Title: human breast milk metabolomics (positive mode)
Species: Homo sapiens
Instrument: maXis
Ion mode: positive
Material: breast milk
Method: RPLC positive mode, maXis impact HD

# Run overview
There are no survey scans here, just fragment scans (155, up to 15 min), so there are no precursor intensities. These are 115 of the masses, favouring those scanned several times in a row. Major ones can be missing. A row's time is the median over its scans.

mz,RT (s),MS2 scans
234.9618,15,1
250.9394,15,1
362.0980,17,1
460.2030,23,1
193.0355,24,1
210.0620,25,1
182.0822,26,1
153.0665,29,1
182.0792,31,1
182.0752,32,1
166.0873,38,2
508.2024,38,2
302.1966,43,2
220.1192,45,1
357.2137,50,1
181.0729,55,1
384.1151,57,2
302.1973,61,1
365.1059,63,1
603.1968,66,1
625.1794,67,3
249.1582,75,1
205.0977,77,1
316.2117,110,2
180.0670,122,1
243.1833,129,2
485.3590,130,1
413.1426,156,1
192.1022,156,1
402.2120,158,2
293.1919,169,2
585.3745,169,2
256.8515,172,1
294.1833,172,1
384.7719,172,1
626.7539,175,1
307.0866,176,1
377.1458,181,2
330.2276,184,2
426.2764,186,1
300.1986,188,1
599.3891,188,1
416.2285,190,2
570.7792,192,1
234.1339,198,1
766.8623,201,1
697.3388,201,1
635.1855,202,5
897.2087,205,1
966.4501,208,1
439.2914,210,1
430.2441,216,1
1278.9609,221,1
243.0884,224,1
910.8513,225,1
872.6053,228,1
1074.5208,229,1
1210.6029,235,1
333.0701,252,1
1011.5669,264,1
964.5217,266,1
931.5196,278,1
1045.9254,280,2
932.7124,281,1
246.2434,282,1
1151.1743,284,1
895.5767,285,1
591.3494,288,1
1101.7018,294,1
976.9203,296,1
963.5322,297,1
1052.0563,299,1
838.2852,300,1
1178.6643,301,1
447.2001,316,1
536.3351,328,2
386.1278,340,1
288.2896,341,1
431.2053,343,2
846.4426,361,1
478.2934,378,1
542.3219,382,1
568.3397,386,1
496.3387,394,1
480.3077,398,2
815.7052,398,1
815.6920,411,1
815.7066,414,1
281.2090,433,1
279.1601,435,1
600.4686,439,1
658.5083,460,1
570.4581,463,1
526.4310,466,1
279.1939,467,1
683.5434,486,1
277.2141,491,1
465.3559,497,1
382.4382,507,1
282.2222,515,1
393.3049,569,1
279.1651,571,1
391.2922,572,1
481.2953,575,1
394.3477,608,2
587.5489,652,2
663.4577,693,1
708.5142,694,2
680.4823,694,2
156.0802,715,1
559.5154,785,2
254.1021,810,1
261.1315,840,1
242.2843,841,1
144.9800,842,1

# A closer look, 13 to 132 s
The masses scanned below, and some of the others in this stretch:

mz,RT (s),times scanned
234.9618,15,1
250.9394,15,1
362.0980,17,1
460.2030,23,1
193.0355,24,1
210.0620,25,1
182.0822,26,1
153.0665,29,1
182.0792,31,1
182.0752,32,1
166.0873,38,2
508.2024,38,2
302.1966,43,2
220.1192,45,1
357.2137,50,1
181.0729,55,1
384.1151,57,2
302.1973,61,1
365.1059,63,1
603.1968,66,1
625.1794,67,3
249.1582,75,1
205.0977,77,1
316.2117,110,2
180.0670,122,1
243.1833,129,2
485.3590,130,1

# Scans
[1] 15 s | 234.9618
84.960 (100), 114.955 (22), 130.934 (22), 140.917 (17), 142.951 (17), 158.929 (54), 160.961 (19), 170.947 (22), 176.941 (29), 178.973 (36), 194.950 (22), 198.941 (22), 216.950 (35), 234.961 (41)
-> Reads as inorganic or metal-containing ion. (p = 0.80)

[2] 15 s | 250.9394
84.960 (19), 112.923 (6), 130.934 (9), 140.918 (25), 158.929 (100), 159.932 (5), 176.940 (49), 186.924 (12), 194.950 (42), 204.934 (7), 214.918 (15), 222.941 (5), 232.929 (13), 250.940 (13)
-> Reads as inorganic or metal-containing ion. (p = 0.80)

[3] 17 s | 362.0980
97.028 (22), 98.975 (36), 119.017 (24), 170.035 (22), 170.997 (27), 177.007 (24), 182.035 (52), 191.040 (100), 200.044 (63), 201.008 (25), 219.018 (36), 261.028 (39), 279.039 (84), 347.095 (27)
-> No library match. Formula: undetermined. Precursor loses C6H10O5 to 200.044, C6H12O6 to 182.035.

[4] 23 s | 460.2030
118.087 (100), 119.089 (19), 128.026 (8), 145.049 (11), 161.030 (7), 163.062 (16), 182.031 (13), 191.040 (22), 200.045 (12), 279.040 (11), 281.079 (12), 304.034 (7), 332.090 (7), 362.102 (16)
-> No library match. Formula: undetermined. By mass alone: 118.087 C5H12NO2+.

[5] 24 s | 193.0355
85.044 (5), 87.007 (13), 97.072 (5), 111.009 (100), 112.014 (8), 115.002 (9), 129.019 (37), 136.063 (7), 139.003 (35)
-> Likely Citric acid, O=C(O)CC(O)(CC(=O)O)C(=O)O (C6H8O7, [M+H]+). A better scan would help confirm this. (p = 0.81).
Peaks: 129.019 C5H5O4+ (CH2O2 + H2O lost); 115.002 C4H3O4+ (C2H6O3 lost); 111.009 C5H3O3+; 87.007 C3H3O3+ (C3H6O4 lost)
Structure candidates for C6H8O7 [M+H]+, most likely first: Citric acid, O=C(O)CC(O)(CC(=O)O)C(=O)O: 81%; none of these: 19%

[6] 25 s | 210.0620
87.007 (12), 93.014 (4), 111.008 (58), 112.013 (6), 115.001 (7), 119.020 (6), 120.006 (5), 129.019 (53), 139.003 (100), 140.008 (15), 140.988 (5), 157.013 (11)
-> Elutes with scan 5, and together they fit one molecule, C6H8O7, as [M+H]+ there and [M+NH4]+ here. Likely Citric acid, O=C(O)CC(O)(CC(=O)O)C(=O)O (C6H8O7, [M+NH4]+). (p = 0.77).
Peaks: 157.013 C6H5O5+ (2 H2O + NH3 lost); 129.019 C5H5O4+; 115.001 C4H3O4+; 111.008 C5H3O3+; 87.007 C3H3O3+ (C3H9NO4 lost)
Structure candidates for C6H8O7 [M+NH4]+, most likely first: Citric acid, O=C(O)CC(O)(CC(=O)O)C(=O)O: 77%; none of these: 23%

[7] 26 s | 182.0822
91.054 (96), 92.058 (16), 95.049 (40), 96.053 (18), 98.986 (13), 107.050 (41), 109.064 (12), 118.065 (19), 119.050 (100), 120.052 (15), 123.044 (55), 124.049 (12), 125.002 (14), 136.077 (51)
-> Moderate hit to Tyrosine, NC(Cc1ccc(O)cc1)C(=O)O; C9H11NO3 as [M+H]+. The formula is firmer than the structure.
Peaks: 136.077 C8H10NO+ (CH2O2 lost); 123.044 C7H7O2+ (C2H5NO lost); 119.050 C8H7O+ (CH5NO2 lost); 109.064 C7H9O+ (C2H3NO2 lost); 107.050 C7H7O+ (C2H5NO2 lost); 95.049 C6H7O+ (C3H5NO2 lost); 91.054 C7H7+ (C2H5NO3 lost)

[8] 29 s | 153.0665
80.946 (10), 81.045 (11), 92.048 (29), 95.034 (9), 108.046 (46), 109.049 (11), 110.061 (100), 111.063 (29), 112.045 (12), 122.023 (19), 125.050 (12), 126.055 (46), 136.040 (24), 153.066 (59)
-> [M+H]+ of C7H8N2O2; best candidate, uncertain: N1-Methyl-2-pyridone-5-carboxamide, Cn1cc(C(N)=O)ccc1=O. (p = 0.58).
Peaks: 153.066 precursor; 136.040 C7H6NO2+ (NH3 lost); 126.055 C6H8NO2+ (HCN lost); 122.023 C6H4NO2+ (CH5N lost); 110.061 C6H8NO+ (HNCO lost); 108.046 C6H6NO+ (CH3NO lost); 92.048 C6H6N+ (CH3NO2 lost); 81.045 C4H5N2+ (C3H4O2 lost)
Structure candidates for C7H8N2O2 [M+H]+, most likely first: N1-Methyl-2-pyridone-5-carboxamide, Cn1cc(C(N)=O)ccc1=O: 58%; 2H-oxazocine-8-carboxamide, NC(=O)c1ccccc[nH]o1: 3%; none of these: 39%

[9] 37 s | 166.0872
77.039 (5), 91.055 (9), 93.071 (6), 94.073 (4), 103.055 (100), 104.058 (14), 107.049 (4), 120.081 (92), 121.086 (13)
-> Formula C9H11NO2, ion [M+H]+. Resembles Phenylalanine (NC(Cc1ccccc1)C(=O)O) but not peak for peak; possibly an isomer.
Peaks: 120.081 C8H10N+ (CH2O2 lost); 103.055 C8H7+ (CH5NO2 lost); 93.071 C7H9+ (C2H3NO2 lost); 91.055 C7H7+ (C2H5NO2 lost)

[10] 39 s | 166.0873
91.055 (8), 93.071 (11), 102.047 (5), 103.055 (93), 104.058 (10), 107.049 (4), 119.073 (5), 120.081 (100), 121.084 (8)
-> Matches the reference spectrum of Phenylalanine. Formula C9H11NO2, ion [M+H]+, structure NC(Cc1ccccc1)C(=O)O. A positional isomer or stereoisomer could give the same spectrum.
Peaks: 120.081 C8H10N+ phenylalanine immonium; 103.055 C8H7+ (CH5NO2 lost); 93.071 C7H9+ (C2H3NO2 lost); 91.055 C7H7+ benzyl/tropylium

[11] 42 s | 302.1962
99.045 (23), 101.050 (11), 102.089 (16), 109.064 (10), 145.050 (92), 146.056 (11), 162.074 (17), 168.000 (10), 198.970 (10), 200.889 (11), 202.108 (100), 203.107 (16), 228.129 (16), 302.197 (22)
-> Tentative composition C15H28NO5+. (p = 0.78).
Peaks: 302.197 precursor; 203.107 C13H15O2+; 202.108 C9H16NO4+ (C6H12O lost); 145.050 C6H9O4+ (C9H19NO lost); 109.064 C7H9O+ (C8H19NO4 lost); 99.045 C5H7O2+
Structure candidates for C15H27NO5 [M+H]+, most likely first: CC1(C)CC(O)CC(C)(C)N1CCOC(=O)CCC(=O)O: 20%; CC1(C)CC(O)CC(C)(C)N1CCOC(=O)CCOC=O: 17%; none of these: 63%

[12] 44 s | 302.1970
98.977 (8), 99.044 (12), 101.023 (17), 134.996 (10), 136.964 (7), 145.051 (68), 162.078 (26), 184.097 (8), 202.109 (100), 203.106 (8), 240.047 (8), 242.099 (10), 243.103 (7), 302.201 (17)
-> Tentative composition C15H28NO5+. (p = 0.77).
Peaks: 203.106 C13H15O2+; 202.109 C9H16NO4+ (C6H12O lost); 184.097 C9H14NO3+ (C6H14O2 lost); 162.078 C6H12NO4+ (C9H16O lost); 145.051 C6H9O4+ (C9H19NO lost); 101.023 C4H5O3+; 99.044 C5H7O2+
Structure candidates for C15H27NO5 [M+H]+, most likely first: CC1(C)CC(O)CC(C)(C)N1CCOC(=O)CCC(=O)O: 13%; CC1(C)CC(O)CC(C)(C)N1CCOC(=O)CCOC=O: 10%; none of these: 77%

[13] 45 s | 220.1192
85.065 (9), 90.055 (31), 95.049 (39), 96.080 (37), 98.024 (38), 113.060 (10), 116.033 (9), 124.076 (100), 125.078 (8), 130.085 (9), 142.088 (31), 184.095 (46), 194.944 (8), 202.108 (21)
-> pantothenic acid, CC(C)(CO)C(O)C(=O)NCCC(=O)O; C9H17NO5, [M+H]+. No standard was run. (p = 0.90). Likely class: Organooxygen compounds.
Peaks: 202.108 C9H16NO4+ (H2O lost); 184.095 C9H14NO3+ (2 H2O lost); 142.088 C7H12NO2+ (C2H6O3 lost); 124.076 C7H10NO+; 116.033 C4H6NO3+ (C5H12O2 lost); 113.060 C6H9O2+ (C3H9NO3 lost); 98.024 C4H4NO2+; 96.080 C6H10N+ (C3H8O5 lost); 95.049 C6H7O+; 90.055 C3H8NO2+ (C6H10O3 lost); 85.065 C5H9O+ (C4H9NO4 lost)
Structure candidates for C9H17NO5 [M+H]+, most likely first: pantothenic acid, CC(C)(CO)C(O)C(=O)NCCC(=O)O: 90%; none of these: 10%

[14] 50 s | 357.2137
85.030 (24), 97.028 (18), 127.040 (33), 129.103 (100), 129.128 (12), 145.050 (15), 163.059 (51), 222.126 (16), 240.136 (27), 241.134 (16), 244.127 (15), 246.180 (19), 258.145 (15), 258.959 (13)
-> Composition C16H29N4O5+; not identified further. A better scan would help confirm this. (p = 0.95).
Peaks: 258.145 C11H20N3O4+ (C5H9NO lost); 246.180 C11H24N3O3+ (C5H5NO2 lost); 241.134 C15H17N2O+; 240.136 C11H18N3O3+ (C5H11NO2 lost); 129.128 C8H17O+; 129.103 C6H13N2O+; 127.040 C6H7O3+; 97.028 C5H5O2+; 85.030 C4H5O2+
Structure candidates, most likely first: Glu-Lys-Val, CC(C)C(NC(=O)C(CCCCN)NC(=O)C(N)CCC(=O)O)C(=O)O as [M+H-H2O]+: 16%; CC(C)C(NC(=O)C(CCCCN)NC(=O)C1CCC(=O)N1)C(=O)O as [M+H]+ (in silico): 10%; none of these: 74%

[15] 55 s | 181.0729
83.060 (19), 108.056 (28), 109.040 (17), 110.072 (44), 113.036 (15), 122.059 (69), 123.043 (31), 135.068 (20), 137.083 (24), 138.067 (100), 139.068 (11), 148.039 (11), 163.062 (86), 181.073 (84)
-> Tentative: Theobromine (C7H8N4O2, [M+H]+), Cn1cnc2c1c(=O)[nH]c(=O)n2C, or a close isomer.
Peaks: 181.073 precursor; 163.062 C7H7N4O+ (H2O lost); 138.067 C6H8N3O+ (HNCO lost); 137.083 C6H9N4+ (CO2 lost); 135.068 C6H7N4+ (CH2O2 lost); 113.036 C4H5N2O2+ (C3H4N2 lost); 110.072 C5H8N3+ (C2HNO2 lost); 108.056 C5H6N3+ (C2H3NO2 lost); 83.060 C4H7N2+ (C3H2N2O2 lost)

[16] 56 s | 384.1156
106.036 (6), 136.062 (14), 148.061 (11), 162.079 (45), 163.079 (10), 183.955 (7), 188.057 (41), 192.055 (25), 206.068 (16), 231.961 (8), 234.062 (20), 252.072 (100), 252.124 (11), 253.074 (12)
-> Level 3: C14H17N5O8 | [M+H]+ | S-N6-succinyladenosine or isomer | O=C(O)CC(Nc1ncnc2c1ncn2C1OC(CO)C(O)C1O)C(=O)O.
Peaks: 162.079 C7H8N5+

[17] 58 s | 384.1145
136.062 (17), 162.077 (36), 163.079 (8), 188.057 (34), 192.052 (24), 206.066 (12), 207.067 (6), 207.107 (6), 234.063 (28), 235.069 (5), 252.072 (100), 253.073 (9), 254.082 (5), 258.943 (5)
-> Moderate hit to S-N6-succinyladenosine, O=C(O)CC(Nc1ncnc2c1ncn2C1OC(CO)C(O)C1O)C(=O)O; C14H17N5O8 as [M+H]+. The formula is firmer than the structure.

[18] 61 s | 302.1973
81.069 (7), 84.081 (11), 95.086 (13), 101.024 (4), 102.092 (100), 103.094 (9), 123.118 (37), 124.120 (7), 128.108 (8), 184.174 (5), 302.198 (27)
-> [M+H]+ of C15H27NO5; best candidate, uncertain: CC1(C)CC(OC(=O)CCC(=O)O)CC(C)(C)N1CCO. (p = 0.63).
Peaks: 302.198 precursor; 128.108 C7H14NO+ (C8H14O4 lost); 123.118 C9H15+ (C6H13NO5 lost); 102.092 C5H12NO+; 101.024 C4H5O3+; 95.086 C7H11+; 84.081 C5H10N+; 81.069 C6H9+
Structure candidates for C15H27NO5 [M+H]+, most likely first: CC1(C)CC(OC(=O)CCC(=O)O)CC(C)(C)N1CCO: 63%; CC1(C)CC(O)CC(C)(C)N1CCOC(=O)CCC(=O)O: 5%; CCON1C(C)(C)CC(OC(=O)CCC(=O)O)CC1(C)C: 4%; CC(O)N1C(C)(C)CC(OC(=O)CCC(=O)O)CC1(C)C: 3%; none of these: 25%

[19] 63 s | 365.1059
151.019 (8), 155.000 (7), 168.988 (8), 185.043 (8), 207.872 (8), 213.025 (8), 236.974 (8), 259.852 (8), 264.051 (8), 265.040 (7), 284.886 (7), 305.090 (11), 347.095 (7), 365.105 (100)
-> Tentative composition C12H22NaO11+.

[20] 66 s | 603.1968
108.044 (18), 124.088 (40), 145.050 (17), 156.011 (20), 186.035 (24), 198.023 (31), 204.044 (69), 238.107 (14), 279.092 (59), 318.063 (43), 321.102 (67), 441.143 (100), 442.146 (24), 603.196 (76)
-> [M+H]+ of C24H34N4O12S; a weak lead is Cc1cc(C)nc(NS(=O)(=O)c2ccc(NC3OC(CO)C(OC4OC(CO)C(O)C(O)C4O)C(O)C3O)cc2)n1 or something close to it. (p = 0.61).
Peaks: 603.196 precursor; 279.092 C12H15N4O2S+; 238.107 C12H16NO4+; 198.023 C8H8NO3S+; 156.011 C6H6NO2S+; 124.088 C6H10N3+; 108.044 C6H6NO+

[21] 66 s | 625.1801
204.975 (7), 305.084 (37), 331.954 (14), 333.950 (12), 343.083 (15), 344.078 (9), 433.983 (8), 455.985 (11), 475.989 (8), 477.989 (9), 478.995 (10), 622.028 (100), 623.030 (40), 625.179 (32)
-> Elutes with scan 20, and the two masses fit one molecule, C24H34N4O12S, as [M+H]+ there and [M+Na]+ here. From this scan alone: Composition C28H33O16+; not identified further. A better scan would help confirm this. Some main peaks are unassigned, so the spectrum may be mixed.

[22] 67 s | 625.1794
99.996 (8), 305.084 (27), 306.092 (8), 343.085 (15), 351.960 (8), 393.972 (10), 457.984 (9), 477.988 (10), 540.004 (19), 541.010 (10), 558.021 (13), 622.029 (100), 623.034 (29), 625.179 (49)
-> Appears at about the same time as scan 20, and together they fit one molecule, C24H34N4O12S, as [M+H]+ there and [M+Na]+ here. Without that clue: Composition C28H33O16+; not identified further. A better scan would help confirm this. Some main peaks are unassigned, so the spectrum may be mixed.

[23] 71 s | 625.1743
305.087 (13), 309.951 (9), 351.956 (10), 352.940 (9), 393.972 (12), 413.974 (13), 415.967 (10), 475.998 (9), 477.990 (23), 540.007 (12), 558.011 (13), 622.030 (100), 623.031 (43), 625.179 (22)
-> Comes out with scan 20, and the two masses fit one molecule, C24H34N4O12S, as [M+H]+ there and [M+Na]+ here. Going by this scan only: Composition C28H33O16+; not identified further. A better scan would help confirm this. Some main peaks are unassigned, so the spectrum may be mixed.

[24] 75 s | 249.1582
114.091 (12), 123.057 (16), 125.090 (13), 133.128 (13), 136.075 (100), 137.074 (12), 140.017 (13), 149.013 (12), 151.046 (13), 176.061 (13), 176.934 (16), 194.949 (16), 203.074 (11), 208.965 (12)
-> Composition C12H22N2NaO2+; not identified further. This ion alone may not settle the call. Some main peaks are unassigned, so the spectrum may be mixed.

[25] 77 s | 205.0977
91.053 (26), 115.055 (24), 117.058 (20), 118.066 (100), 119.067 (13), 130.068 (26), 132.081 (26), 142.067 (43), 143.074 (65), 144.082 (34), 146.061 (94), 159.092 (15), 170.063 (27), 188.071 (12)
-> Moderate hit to Tryptophan, NC(Cc1c[nH]c2ccccc12)C(=O)O; C11H12N2O2 as [M+H]+. The formula is firmer than the structure.
Peaks: 188.071 C11H10NO2+ (NH3 lost); 159.092 C10H11N2+ (CH2O2 lost); 146.061 C9H8NO+ (C2H5NO lost); 144.082 C10H10N+ (CH3NO2 lost); 142.067 C10H8N+ (CH5NO2 lost); 132.081 C9H10N+ (C2H3NO2 lost); 118.066 C8H8N+ (C3H5NO2 lost); 115.055 C9H7+ (C2H6N2O2 lost); 91.053 C7H7+ (C4H6N2O2 lost)

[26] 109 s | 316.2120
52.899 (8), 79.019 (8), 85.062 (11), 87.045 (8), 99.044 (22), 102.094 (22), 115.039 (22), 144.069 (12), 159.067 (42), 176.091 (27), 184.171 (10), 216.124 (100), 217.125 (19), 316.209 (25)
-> [M+H]+ of C16H29NO5; best candidate, uncertain: COC(=O)CCC(=O)OCCN1C(C)(C)CC(O)CC1(C)C. (p = 0.62).
Peaks: 316.209 precursor; 216.124 C10H18NO4+ (C6H12O lost); 184.171 C11H22NO+ (C5H8O4 lost); 176.091 C7H14NO4+ (C9H16O lost); 159.067 C7H11O4+ (C9H19NO lost); 115.039 C5H7O3+; 99.044 C5H7O2+; 87.045 C4H7O2+; 79.019 C5H3O+
Structure candidates for C16H29NO5 [M+H]+, most likely first: COC(=O)CCC(=O)OCCN1C(C)(C)CC(O)CC1(C)C: 62%; none of these: 38%

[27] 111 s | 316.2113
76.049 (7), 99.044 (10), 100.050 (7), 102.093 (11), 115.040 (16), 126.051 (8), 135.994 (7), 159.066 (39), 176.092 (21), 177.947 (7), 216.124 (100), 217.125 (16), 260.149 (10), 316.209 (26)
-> [M+H]+ of C16H29NO5; best candidate, uncertain: COC(=O)CCC(=O)OCCN1C(C)(C)CC(O)CC1(C)C. (p = 0.59).
Peaks: 316.209 precursor; 260.149 C12H22NO5+ (C4H8 lost); 216.124 C10H18NO4+ (C6H12O lost); 176.092 C7H14NO4+ (C9H16O lost); 159.066 C7H11O4+ (C9H19NO lost); 115.040 C5H7O3+; 102.093 C5H12NO+; 99.044 C5H7O2+
Structure candidates for C16H29NO5 [M+H]+, most likely first: COC(=O)CCC(=O)OCCN1C(C)(C)CC(O)CC1(C)C: 59%; C=C(CC(=O)OC)OOCCN1C(C)(C)CC(O)CC1(C)C: 6%; COC(=O)CCC(=O)OCCN1C(C)(C)CCC(O)C1(C)C: 3%; none of these: 32%

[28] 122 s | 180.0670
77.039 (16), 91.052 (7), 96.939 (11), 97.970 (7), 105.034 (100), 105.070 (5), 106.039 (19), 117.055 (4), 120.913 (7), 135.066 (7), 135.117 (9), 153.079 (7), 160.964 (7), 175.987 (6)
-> Composition C9H10NO3+; not identified further. A better scan would help confirm this. (p = 0.95).
Peaks: 105.070 C8H9+ (CHNO3 lost); 105.034 C7H5O+ (C2H5NO2 lost); 77.039 C6H5+ (C3H5NO3 lost)

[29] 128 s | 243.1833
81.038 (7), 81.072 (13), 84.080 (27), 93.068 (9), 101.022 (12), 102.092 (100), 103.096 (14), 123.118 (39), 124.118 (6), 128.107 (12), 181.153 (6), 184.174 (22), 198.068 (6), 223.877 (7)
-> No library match. Formula: undetermined. By mass alone: 123.118 C9H15+, 84.080 C5H10N+.

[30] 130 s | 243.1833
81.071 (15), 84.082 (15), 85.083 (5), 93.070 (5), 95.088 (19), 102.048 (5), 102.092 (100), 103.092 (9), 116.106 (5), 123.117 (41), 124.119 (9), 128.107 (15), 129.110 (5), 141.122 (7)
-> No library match. Formula: undetermined. By mass alone: 84.082 C5H10N+, 81.071 C6H9+.

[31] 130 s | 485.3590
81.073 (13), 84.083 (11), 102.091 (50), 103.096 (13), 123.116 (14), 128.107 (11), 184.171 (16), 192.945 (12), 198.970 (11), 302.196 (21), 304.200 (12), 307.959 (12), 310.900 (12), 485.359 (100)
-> Tentative composition C26H49N2O6+. A better scan would help confirm this.

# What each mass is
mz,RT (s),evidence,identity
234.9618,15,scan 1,probably an inorganic or metal-containing ion
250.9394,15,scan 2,probably an inorganic or metal-containing ion
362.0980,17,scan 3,no label
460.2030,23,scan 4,no label
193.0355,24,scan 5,"likely Citric acid, C6H8O7 [M+H]+"
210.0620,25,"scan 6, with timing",probably [M+NH4]+ of the molecule that gives 193.0355 (likely Citric acid)
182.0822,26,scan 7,"tentatively Tyrosine or an isomer, C9H11NO3 [M+H]+"
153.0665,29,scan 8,"tentatively N1-Methyl-2-pyridone-5-carboxamide, C7H8N2O2 [M+H]+"
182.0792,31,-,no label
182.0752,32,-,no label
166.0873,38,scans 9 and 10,"putatively Phenylalanine, C9H11NO2 [M+H]+"
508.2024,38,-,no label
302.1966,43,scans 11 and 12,tentatively C15H28NO5+
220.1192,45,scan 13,"pantothenic acid, C9H17NO5 [M+H]+"
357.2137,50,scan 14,probably C16H29N4O5+
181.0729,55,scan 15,"tentatively Theobromine or an isomer, C7H8N4O2 [M+H]+"
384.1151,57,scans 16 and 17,"tentatively S-N6-succinyladenosine or an isomer, C14H17N5O8 [M+H]+"
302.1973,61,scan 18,"tentatively CC1(C)CC(OC(=O)CCC(=O)O)CC(C)(C)N1CCO, C15H27NO5 [M+H]+, usually a lab contaminant"
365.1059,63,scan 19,tentatively C12H22NaO11+
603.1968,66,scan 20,"tentatively Cc1cc(C)nc(NS(=O)(=O)c2ccc(NC3OC(CO)C(OC4OC(CO)C(O)C(O)C4O)C(O)C3O)cc2)n1 or an isomer, C24H34N4O12S [M+H]+"
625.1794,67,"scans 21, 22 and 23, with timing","probably C28H33O16+ (the spectrum may be mixed), though it may just be [M+Na]+ of the molecule that gives 603.1968 (C24H34N4O12S)"
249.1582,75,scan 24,probably C12H22N2NaO2+ (the spectrum may be mixed)
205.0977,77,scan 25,"tentatively Tryptophan or an isomer, C11H12N2O2 [M+H]+"
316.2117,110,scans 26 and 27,"tentatively COC(=O)CCC(=O)OCCN1C(C)(C)CC(O)CC1(C)C, C16H29NO5 [M+H]+, usually a lab contaminant"
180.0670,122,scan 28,probably C9H10NO3+
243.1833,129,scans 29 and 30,no label
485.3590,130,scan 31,tentatively C26H49N2O6+

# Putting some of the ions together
- At 24 s, 2 masses probably come from one molecule, likely Citric acid (C6H8O7): 193.0355 [M+H]+ and 210.0620 [M+NH4]+.